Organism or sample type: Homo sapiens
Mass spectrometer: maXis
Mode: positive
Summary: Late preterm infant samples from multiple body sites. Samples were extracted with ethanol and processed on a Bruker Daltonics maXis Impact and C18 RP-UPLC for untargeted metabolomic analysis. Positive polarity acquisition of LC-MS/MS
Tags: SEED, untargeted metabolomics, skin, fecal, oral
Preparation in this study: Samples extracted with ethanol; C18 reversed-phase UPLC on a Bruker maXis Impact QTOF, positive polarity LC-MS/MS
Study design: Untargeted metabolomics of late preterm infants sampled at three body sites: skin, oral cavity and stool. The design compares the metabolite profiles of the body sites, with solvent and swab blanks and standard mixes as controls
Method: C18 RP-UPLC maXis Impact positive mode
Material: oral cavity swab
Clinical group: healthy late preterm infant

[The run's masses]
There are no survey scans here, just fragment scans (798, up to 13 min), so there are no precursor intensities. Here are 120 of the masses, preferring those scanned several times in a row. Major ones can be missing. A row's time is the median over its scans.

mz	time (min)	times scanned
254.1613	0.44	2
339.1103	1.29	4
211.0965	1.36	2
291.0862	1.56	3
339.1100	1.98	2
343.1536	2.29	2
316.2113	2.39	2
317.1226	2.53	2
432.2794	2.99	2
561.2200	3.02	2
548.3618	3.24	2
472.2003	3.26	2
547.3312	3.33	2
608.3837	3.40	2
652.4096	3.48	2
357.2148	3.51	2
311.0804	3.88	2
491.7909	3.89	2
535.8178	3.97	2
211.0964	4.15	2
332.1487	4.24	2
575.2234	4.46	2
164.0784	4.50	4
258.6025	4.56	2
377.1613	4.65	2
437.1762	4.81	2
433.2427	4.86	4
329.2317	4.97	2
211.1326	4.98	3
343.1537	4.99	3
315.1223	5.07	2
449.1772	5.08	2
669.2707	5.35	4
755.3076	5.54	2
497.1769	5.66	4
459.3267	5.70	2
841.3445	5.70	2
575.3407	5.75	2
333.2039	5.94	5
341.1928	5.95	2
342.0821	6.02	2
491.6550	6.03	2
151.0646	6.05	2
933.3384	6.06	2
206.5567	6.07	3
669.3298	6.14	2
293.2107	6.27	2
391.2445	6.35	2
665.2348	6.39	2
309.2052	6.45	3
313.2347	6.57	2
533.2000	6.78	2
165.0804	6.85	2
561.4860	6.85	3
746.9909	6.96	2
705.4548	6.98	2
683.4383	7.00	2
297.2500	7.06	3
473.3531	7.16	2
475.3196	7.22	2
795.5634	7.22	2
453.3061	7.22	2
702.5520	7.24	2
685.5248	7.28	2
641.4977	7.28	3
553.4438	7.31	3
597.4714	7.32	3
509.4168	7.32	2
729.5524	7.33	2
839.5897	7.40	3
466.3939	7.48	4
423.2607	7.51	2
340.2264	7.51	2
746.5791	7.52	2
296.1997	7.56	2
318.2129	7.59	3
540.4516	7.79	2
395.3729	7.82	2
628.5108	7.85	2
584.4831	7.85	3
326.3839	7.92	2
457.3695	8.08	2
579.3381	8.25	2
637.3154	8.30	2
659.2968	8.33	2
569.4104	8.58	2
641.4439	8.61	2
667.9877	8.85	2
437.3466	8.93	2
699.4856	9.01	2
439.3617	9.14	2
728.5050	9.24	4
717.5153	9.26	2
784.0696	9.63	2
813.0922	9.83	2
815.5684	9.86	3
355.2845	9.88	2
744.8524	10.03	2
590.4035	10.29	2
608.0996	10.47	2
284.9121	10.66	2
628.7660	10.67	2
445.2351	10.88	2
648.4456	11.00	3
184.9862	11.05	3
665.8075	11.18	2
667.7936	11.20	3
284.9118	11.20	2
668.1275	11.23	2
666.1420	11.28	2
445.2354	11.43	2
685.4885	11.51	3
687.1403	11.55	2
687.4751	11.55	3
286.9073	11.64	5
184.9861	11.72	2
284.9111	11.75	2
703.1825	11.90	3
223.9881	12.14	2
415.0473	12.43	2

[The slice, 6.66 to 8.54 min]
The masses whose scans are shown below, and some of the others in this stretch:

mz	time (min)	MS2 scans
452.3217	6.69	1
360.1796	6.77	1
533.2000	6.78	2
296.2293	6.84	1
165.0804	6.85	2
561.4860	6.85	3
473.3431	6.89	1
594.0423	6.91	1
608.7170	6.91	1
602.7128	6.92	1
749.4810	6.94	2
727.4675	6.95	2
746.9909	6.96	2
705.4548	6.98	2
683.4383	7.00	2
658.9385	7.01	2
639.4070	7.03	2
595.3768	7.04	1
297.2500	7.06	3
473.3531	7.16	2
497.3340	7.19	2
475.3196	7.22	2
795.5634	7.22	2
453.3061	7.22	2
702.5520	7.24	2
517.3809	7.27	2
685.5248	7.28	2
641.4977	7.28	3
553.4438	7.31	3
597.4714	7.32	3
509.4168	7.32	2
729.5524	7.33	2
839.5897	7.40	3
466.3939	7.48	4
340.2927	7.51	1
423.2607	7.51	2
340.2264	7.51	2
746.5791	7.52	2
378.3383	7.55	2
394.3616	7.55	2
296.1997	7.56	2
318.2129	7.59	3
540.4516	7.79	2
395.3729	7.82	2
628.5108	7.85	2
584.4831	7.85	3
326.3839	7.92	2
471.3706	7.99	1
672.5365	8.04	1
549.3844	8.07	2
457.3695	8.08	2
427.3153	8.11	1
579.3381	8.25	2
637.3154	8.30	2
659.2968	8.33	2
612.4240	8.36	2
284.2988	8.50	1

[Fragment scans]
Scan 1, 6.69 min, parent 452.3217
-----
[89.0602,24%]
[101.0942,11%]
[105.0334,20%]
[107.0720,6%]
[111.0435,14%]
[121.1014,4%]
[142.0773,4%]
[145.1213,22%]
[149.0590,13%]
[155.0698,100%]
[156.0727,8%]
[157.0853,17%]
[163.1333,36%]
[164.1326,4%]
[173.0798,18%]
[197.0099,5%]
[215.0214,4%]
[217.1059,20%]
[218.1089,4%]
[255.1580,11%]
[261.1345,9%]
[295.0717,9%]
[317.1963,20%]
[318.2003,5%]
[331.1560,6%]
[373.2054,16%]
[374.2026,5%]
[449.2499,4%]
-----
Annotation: Tentatively Bis[2-(2-butoxyethoxy)ethyl] hexandioate, CCCCOCCOCCOC(=O)CCCCC(=O)OCCOCCOCCCC (C22H42O8, [M+NH4]+).
Ranked candidates for C22H42O8 [M+NH4]+:
Bis[2-(2-butoxyethoxy)ethyl] hexandioate, CCCCOCCOCCOC(=O)CCCCC(=O)OCCOCCOCCCC (66%)
bis[2-[2-(2-methylpropoxy)ethoxy]ethyl] hexanedioate, CC(C)COCCOCCOC(=O)CCCCC(=O)OCCOCCOCC(C)C (5%)
other (29%)
Annotated peaks:
m/z 89.0602 C4H9O2+
m/z 105.0334 C7H5O+
m/z 111.0435 C6H7O2+
m/z 145.1213 C8H17O2+
m/z 149.0590 C9H9O2+
m/z 155.0698 C8H11O3+
m/z 157.0853 C8H13O3+
m/z 163.1333 C8H19O3+
m/z 173.0798 C8H13O4+
m/z 217.1059 C10H17O5+

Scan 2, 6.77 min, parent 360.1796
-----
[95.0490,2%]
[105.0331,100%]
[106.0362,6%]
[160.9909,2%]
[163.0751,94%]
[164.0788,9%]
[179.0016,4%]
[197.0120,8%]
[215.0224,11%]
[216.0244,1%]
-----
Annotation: Tentatively Di(propylene glycol) dibenzoate, CC(COCC(C)OC(=O)c1ccccc1)OC(=O)c1ccccc1 (C20H22O5, [M+NH4]+). Class: Benzene and substituted derivatives.
Ranked candidates for C20H22O5 [M+NH4]+:
Di(propylene glycol) dibenzoate, CC(COCC(C)OC(=O)c1ccccc1)OC(=O)c1ccccc1 (62%)
2-(2-benzoyloxypropoxy)propyl benzoate, CC(COC(=O)c1ccccc1)OCC(C)OC(=O)c1ccccc1 (14%)
2-(1-benzoyloxypropan-2-yloxy)propyl benzoate, CC(COC(=O)c1ccccc1)OC(C)COC(=O)c1ccccc1 (6%)
3-(3-benzoyloxypropoxy)propyl benzoate, O=C(OCCCOCCCOC(=O)c1ccccc1)c1ccccc1 (4%)
other (14%)
Annotated peaks:
m/z 105.0331 C7H5O+
m/z 163.0751 C10H11O2+ (C10H15NO3 lost)

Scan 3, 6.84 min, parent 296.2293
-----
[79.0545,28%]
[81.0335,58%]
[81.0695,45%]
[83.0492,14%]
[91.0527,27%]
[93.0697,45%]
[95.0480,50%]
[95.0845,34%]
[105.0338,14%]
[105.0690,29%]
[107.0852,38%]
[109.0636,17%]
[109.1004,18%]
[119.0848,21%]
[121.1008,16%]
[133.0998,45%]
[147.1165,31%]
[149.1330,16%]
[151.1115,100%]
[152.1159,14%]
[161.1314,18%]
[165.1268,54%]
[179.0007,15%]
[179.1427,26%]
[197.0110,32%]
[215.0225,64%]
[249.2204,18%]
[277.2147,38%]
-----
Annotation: Tentatively the lipid FA 18:3;O (C18H30O3, [M+H]+). The selected precursor is its M+1 isotope peak.

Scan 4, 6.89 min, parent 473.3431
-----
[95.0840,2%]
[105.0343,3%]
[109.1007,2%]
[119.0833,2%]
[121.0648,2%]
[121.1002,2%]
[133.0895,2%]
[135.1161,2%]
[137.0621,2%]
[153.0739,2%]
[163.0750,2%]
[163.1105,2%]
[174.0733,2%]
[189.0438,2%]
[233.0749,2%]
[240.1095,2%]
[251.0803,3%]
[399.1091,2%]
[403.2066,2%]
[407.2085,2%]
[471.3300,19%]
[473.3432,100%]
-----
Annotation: Tentative composition C24H50NaO7+. Another ion of the same compound would help confirm this.

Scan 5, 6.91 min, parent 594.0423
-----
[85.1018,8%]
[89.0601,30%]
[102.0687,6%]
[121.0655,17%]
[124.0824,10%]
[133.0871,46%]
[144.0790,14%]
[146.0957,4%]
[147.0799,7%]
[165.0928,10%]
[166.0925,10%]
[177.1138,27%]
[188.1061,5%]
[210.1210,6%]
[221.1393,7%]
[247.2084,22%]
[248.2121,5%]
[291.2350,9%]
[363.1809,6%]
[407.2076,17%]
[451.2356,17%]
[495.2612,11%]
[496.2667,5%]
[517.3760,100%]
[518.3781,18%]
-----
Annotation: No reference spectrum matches. No formula scored well. Fragments with one fitting formula: 121.0655 C8H9O+, 89.0601 C4H9O2+, 85.1018 C6H13+.

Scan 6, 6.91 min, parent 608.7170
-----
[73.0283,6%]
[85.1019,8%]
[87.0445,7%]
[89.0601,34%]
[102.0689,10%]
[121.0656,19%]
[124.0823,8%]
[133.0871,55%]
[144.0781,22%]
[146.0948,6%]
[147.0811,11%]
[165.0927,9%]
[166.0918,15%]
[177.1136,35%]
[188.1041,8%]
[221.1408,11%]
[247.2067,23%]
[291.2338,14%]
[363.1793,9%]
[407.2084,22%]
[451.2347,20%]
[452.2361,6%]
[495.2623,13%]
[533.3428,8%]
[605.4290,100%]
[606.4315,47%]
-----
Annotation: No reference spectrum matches. No formula scored well. Fragments with one fitting formula: 89.0601 C4H9O2+, 87.0445 C4H7O2+, 85.1019 C6H13+, 73.0283 C3H5O2+.

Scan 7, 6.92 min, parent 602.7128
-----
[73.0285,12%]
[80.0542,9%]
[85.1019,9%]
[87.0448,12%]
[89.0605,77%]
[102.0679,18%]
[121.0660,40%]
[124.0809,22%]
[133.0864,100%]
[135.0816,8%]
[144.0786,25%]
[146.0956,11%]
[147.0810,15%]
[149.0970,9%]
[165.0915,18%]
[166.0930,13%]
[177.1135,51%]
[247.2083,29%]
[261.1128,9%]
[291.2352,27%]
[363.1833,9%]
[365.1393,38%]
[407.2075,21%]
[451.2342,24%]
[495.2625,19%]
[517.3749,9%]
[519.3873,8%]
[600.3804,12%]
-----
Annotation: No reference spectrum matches. No formula scored well. Fragments with one fitting formula: 165.0915 C10H13O2+, 146.0956 C10H12N+, 133.0864 C6H13O3+, 89.0605 C4H9O2+, 87.0448 C4H7O2+, 85.1019 C6H13+, 73.0285 C3H5O2+.

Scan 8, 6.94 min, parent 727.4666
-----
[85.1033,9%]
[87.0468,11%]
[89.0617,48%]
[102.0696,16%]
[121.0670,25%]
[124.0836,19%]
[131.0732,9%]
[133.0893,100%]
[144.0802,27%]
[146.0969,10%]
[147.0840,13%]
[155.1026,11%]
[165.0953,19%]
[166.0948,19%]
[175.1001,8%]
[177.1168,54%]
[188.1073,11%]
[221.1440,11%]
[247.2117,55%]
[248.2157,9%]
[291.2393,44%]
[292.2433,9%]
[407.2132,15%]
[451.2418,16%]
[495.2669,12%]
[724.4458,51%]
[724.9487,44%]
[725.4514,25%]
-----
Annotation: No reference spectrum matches. No formula scored well. Fragments with one fitting formula: 146.0969 C10H12N+, 144.0802 C10H10N+.

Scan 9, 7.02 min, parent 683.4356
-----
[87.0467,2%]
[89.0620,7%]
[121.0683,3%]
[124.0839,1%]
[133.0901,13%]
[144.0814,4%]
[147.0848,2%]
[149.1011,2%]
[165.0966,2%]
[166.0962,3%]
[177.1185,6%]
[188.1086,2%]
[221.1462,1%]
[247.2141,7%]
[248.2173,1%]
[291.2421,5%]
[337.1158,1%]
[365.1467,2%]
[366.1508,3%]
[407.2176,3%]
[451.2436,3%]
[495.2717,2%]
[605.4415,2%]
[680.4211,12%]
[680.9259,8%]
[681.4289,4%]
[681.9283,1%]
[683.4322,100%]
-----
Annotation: Tentative composition C35H64NaO11+. A better scan would help confirm this.

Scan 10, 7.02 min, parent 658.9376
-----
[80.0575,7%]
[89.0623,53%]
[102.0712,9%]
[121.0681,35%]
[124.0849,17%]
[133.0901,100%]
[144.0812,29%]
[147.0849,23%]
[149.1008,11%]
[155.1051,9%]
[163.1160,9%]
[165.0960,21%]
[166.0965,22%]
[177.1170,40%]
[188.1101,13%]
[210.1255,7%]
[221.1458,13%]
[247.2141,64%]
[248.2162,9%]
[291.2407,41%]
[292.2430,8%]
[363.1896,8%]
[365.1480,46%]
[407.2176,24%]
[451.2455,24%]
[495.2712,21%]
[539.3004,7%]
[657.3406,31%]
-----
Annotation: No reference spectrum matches. No formula scored well. Fragments with one fitting formula: 166.0965 C8H12N3O+, 144.0812 C10H10N+.

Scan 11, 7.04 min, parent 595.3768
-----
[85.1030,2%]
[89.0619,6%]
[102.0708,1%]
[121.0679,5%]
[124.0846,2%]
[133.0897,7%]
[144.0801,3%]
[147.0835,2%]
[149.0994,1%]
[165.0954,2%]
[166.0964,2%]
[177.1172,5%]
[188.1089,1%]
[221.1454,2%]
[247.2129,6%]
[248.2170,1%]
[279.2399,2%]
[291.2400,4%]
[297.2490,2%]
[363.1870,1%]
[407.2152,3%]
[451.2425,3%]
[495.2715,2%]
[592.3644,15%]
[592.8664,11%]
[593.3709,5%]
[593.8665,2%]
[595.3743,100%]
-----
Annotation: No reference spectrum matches. No formula scored well. Fragments with one fitting formula: 166.0964 C8H12N3O+, 144.0801 C10H10N+.

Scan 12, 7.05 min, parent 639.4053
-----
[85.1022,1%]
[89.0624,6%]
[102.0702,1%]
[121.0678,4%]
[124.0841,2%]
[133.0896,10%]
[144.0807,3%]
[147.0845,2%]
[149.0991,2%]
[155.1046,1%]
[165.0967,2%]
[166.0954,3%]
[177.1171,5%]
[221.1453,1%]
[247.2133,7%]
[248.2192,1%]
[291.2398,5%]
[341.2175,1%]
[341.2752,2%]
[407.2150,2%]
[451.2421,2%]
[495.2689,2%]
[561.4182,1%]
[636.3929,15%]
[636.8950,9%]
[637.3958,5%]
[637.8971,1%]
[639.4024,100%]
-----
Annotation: The ion is C33H60NaO10+. A better scan would help confirm this.

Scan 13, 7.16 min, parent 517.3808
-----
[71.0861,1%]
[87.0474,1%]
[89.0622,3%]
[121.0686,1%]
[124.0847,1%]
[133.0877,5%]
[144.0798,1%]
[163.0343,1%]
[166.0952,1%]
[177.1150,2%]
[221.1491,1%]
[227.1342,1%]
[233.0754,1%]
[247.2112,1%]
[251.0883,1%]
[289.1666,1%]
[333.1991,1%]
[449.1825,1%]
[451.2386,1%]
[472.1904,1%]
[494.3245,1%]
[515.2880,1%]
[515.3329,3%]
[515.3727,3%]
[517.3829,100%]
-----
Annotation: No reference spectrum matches. No formula scored well. Fragments with one fitting formula: 144.0798 C10H10N+, 71.0861 C5H11+.

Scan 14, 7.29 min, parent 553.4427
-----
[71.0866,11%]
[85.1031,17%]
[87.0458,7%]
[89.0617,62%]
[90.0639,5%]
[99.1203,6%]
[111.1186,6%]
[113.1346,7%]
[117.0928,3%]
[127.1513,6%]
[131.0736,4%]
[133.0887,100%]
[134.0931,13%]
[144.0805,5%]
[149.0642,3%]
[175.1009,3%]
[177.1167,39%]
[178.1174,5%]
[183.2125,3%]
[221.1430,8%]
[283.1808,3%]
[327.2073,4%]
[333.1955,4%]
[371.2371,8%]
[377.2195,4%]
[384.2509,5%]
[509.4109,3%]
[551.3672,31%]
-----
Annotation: Tentative composition C28H61N2O8+. Another ion of the same compound would help confirm this. Much of the strong signal is not assigned to this ion.

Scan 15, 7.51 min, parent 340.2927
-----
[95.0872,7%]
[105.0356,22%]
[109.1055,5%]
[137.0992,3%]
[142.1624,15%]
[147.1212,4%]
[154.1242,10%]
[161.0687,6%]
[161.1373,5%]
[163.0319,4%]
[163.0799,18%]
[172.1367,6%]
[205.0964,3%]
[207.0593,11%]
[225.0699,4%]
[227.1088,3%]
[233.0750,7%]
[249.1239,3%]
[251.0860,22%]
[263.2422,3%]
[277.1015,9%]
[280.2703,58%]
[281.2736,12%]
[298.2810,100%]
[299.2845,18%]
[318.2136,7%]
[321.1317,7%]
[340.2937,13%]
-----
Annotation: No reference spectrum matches. No formula scored well. Mass differences fit C2H2O to 298.2810, C2H4O2 to 280.2703.

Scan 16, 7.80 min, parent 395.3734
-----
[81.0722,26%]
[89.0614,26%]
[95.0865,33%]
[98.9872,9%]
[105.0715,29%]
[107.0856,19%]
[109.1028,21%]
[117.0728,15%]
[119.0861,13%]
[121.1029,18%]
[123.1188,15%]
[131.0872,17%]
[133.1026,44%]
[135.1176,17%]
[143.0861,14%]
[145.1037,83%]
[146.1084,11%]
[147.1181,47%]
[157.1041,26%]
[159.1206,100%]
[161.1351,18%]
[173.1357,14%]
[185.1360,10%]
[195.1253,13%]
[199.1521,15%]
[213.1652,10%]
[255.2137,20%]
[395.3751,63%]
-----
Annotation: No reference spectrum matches. No formula scored well. Fragments with one fitting formula: 143.0861 C11H11+, 119.0861 C9H11+, 107.0856 C8H11+.

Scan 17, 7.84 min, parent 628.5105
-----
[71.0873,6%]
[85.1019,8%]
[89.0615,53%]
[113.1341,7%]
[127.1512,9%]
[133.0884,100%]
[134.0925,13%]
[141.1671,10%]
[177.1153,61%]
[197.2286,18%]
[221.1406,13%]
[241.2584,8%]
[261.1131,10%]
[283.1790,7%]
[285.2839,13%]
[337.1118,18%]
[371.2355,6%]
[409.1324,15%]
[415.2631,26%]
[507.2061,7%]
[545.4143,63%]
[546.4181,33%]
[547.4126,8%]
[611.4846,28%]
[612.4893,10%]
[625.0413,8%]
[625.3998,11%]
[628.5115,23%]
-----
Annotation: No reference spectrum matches. No formula scored well. Mass differences fit NH3 to 611.4846. Fragments with one fitting formula: 85.1019 C6H13+.

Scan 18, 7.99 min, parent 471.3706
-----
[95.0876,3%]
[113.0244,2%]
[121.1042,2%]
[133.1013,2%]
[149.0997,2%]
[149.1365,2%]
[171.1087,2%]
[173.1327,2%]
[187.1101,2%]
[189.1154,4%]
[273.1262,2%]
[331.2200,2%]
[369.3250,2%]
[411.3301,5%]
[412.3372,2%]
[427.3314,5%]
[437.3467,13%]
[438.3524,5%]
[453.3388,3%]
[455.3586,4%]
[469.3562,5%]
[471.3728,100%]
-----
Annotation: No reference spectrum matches. No formula scored well. Fragments with one fitting formula: 173.1327 C13H17+, 133.1013 C10H13+.

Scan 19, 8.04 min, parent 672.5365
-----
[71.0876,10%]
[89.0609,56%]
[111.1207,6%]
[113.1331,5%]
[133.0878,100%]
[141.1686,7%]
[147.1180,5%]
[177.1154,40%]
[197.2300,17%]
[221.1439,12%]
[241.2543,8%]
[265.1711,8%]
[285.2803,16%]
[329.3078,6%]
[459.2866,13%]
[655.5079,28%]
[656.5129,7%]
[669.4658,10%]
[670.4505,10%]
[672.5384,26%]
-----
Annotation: Tentative composition C38H74NO8+. A better scan would help confirm this.

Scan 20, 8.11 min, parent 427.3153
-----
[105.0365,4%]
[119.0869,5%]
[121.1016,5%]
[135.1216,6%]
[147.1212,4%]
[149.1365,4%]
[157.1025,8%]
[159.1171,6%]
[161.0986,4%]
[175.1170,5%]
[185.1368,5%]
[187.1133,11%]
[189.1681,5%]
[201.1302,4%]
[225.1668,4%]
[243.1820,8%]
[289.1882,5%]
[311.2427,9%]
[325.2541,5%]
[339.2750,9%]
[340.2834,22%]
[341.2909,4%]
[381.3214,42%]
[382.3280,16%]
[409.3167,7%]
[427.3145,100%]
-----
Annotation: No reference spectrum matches. No formula scored well. Fragments with one fitting formula: 159.1171 C12H15+, 121.1016 C9H13+.

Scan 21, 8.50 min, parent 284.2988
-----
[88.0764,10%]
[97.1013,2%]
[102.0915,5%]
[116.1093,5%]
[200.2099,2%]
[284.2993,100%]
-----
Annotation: Likely inorganic or metal-containing ion. A better scan would help confirm this.

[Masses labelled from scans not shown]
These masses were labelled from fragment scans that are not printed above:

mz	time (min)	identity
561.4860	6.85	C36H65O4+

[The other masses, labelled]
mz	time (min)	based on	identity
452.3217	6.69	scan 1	tentatively Bis[2-(2-butoxyethoxy)ethyl] hexandioate, C22H42O8 [M+NH4]+, usually a lab contaminant
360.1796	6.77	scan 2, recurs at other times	tentatively Di(propylene glycol) dibenzoate, C20H22O5 [M+NH4]+, usually a lab contaminant (perhaps background, or a peak's tail)
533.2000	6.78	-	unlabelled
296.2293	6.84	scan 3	perhaps an isotope peak of C18H31O3+
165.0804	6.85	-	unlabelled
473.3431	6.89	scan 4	tentatively C24H50NaO7+
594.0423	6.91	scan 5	unlabelled
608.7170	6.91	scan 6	unlabelled
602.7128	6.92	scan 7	unlabelled
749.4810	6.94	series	probably an ethoxylated polymer, one of a series 44.026 Da apart in neutral mass
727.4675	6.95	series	probably an ethoxylated polymer, one of a series 44.026 Da apart in neutral mass
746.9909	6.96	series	probably an ethoxylated polymer, one of a series 44.026 Da apart in neutral mass
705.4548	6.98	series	probably an ethoxylated polymer, one of a series 44.026 Da apart in neutral mass
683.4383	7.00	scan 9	tentatively C35H64NaO11+, in a PEG-type series, so probably a contaminant
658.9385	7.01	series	probably an ethoxylated polymer, one of a series 44.026 Da apart in neutral mass
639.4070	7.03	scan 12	probably C33H60NaO10+, in a PEG-type series, so probably a contaminant
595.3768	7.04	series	probably an ethoxylated polymer, one of a series 44.026 Da apart in neutral mass
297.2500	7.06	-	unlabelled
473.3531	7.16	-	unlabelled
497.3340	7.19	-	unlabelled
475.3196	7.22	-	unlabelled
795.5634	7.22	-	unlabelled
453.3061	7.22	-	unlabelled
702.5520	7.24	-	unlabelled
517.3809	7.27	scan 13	unlabelled
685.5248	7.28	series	probably an ethoxylated polymer, one of a series 44.026 Da apart in neutral mass
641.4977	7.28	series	probably an ethoxylated polymer, one of a series 44.026 Da apart in neutral mass
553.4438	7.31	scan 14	tentatively C28H61N2O8+ (the spectrum may be mixed)
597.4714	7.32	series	probably an ethoxylated polymer, one of a series 44.026 Da apart in neutral mass
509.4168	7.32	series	probably an ethoxylated polymer, one of a series 44.026 Da apart in neutral mass
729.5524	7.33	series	probably an ethoxylated polymer, one of a series 44.026 Da apart in neutral mass
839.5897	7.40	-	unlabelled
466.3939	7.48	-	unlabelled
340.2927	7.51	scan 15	unlabelled
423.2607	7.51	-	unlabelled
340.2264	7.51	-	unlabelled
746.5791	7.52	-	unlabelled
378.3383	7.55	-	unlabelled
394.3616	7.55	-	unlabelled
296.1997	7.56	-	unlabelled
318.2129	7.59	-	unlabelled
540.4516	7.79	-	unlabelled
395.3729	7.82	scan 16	unlabelled
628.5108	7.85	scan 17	unlabelled
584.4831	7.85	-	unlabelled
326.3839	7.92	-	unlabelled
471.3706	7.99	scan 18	unlabelled
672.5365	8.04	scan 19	tentatively C38H74NO8+
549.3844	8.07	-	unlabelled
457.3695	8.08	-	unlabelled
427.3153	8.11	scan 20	unlabelled
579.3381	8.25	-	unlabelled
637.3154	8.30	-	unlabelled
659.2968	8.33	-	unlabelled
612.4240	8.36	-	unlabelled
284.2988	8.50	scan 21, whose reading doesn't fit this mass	unlabelled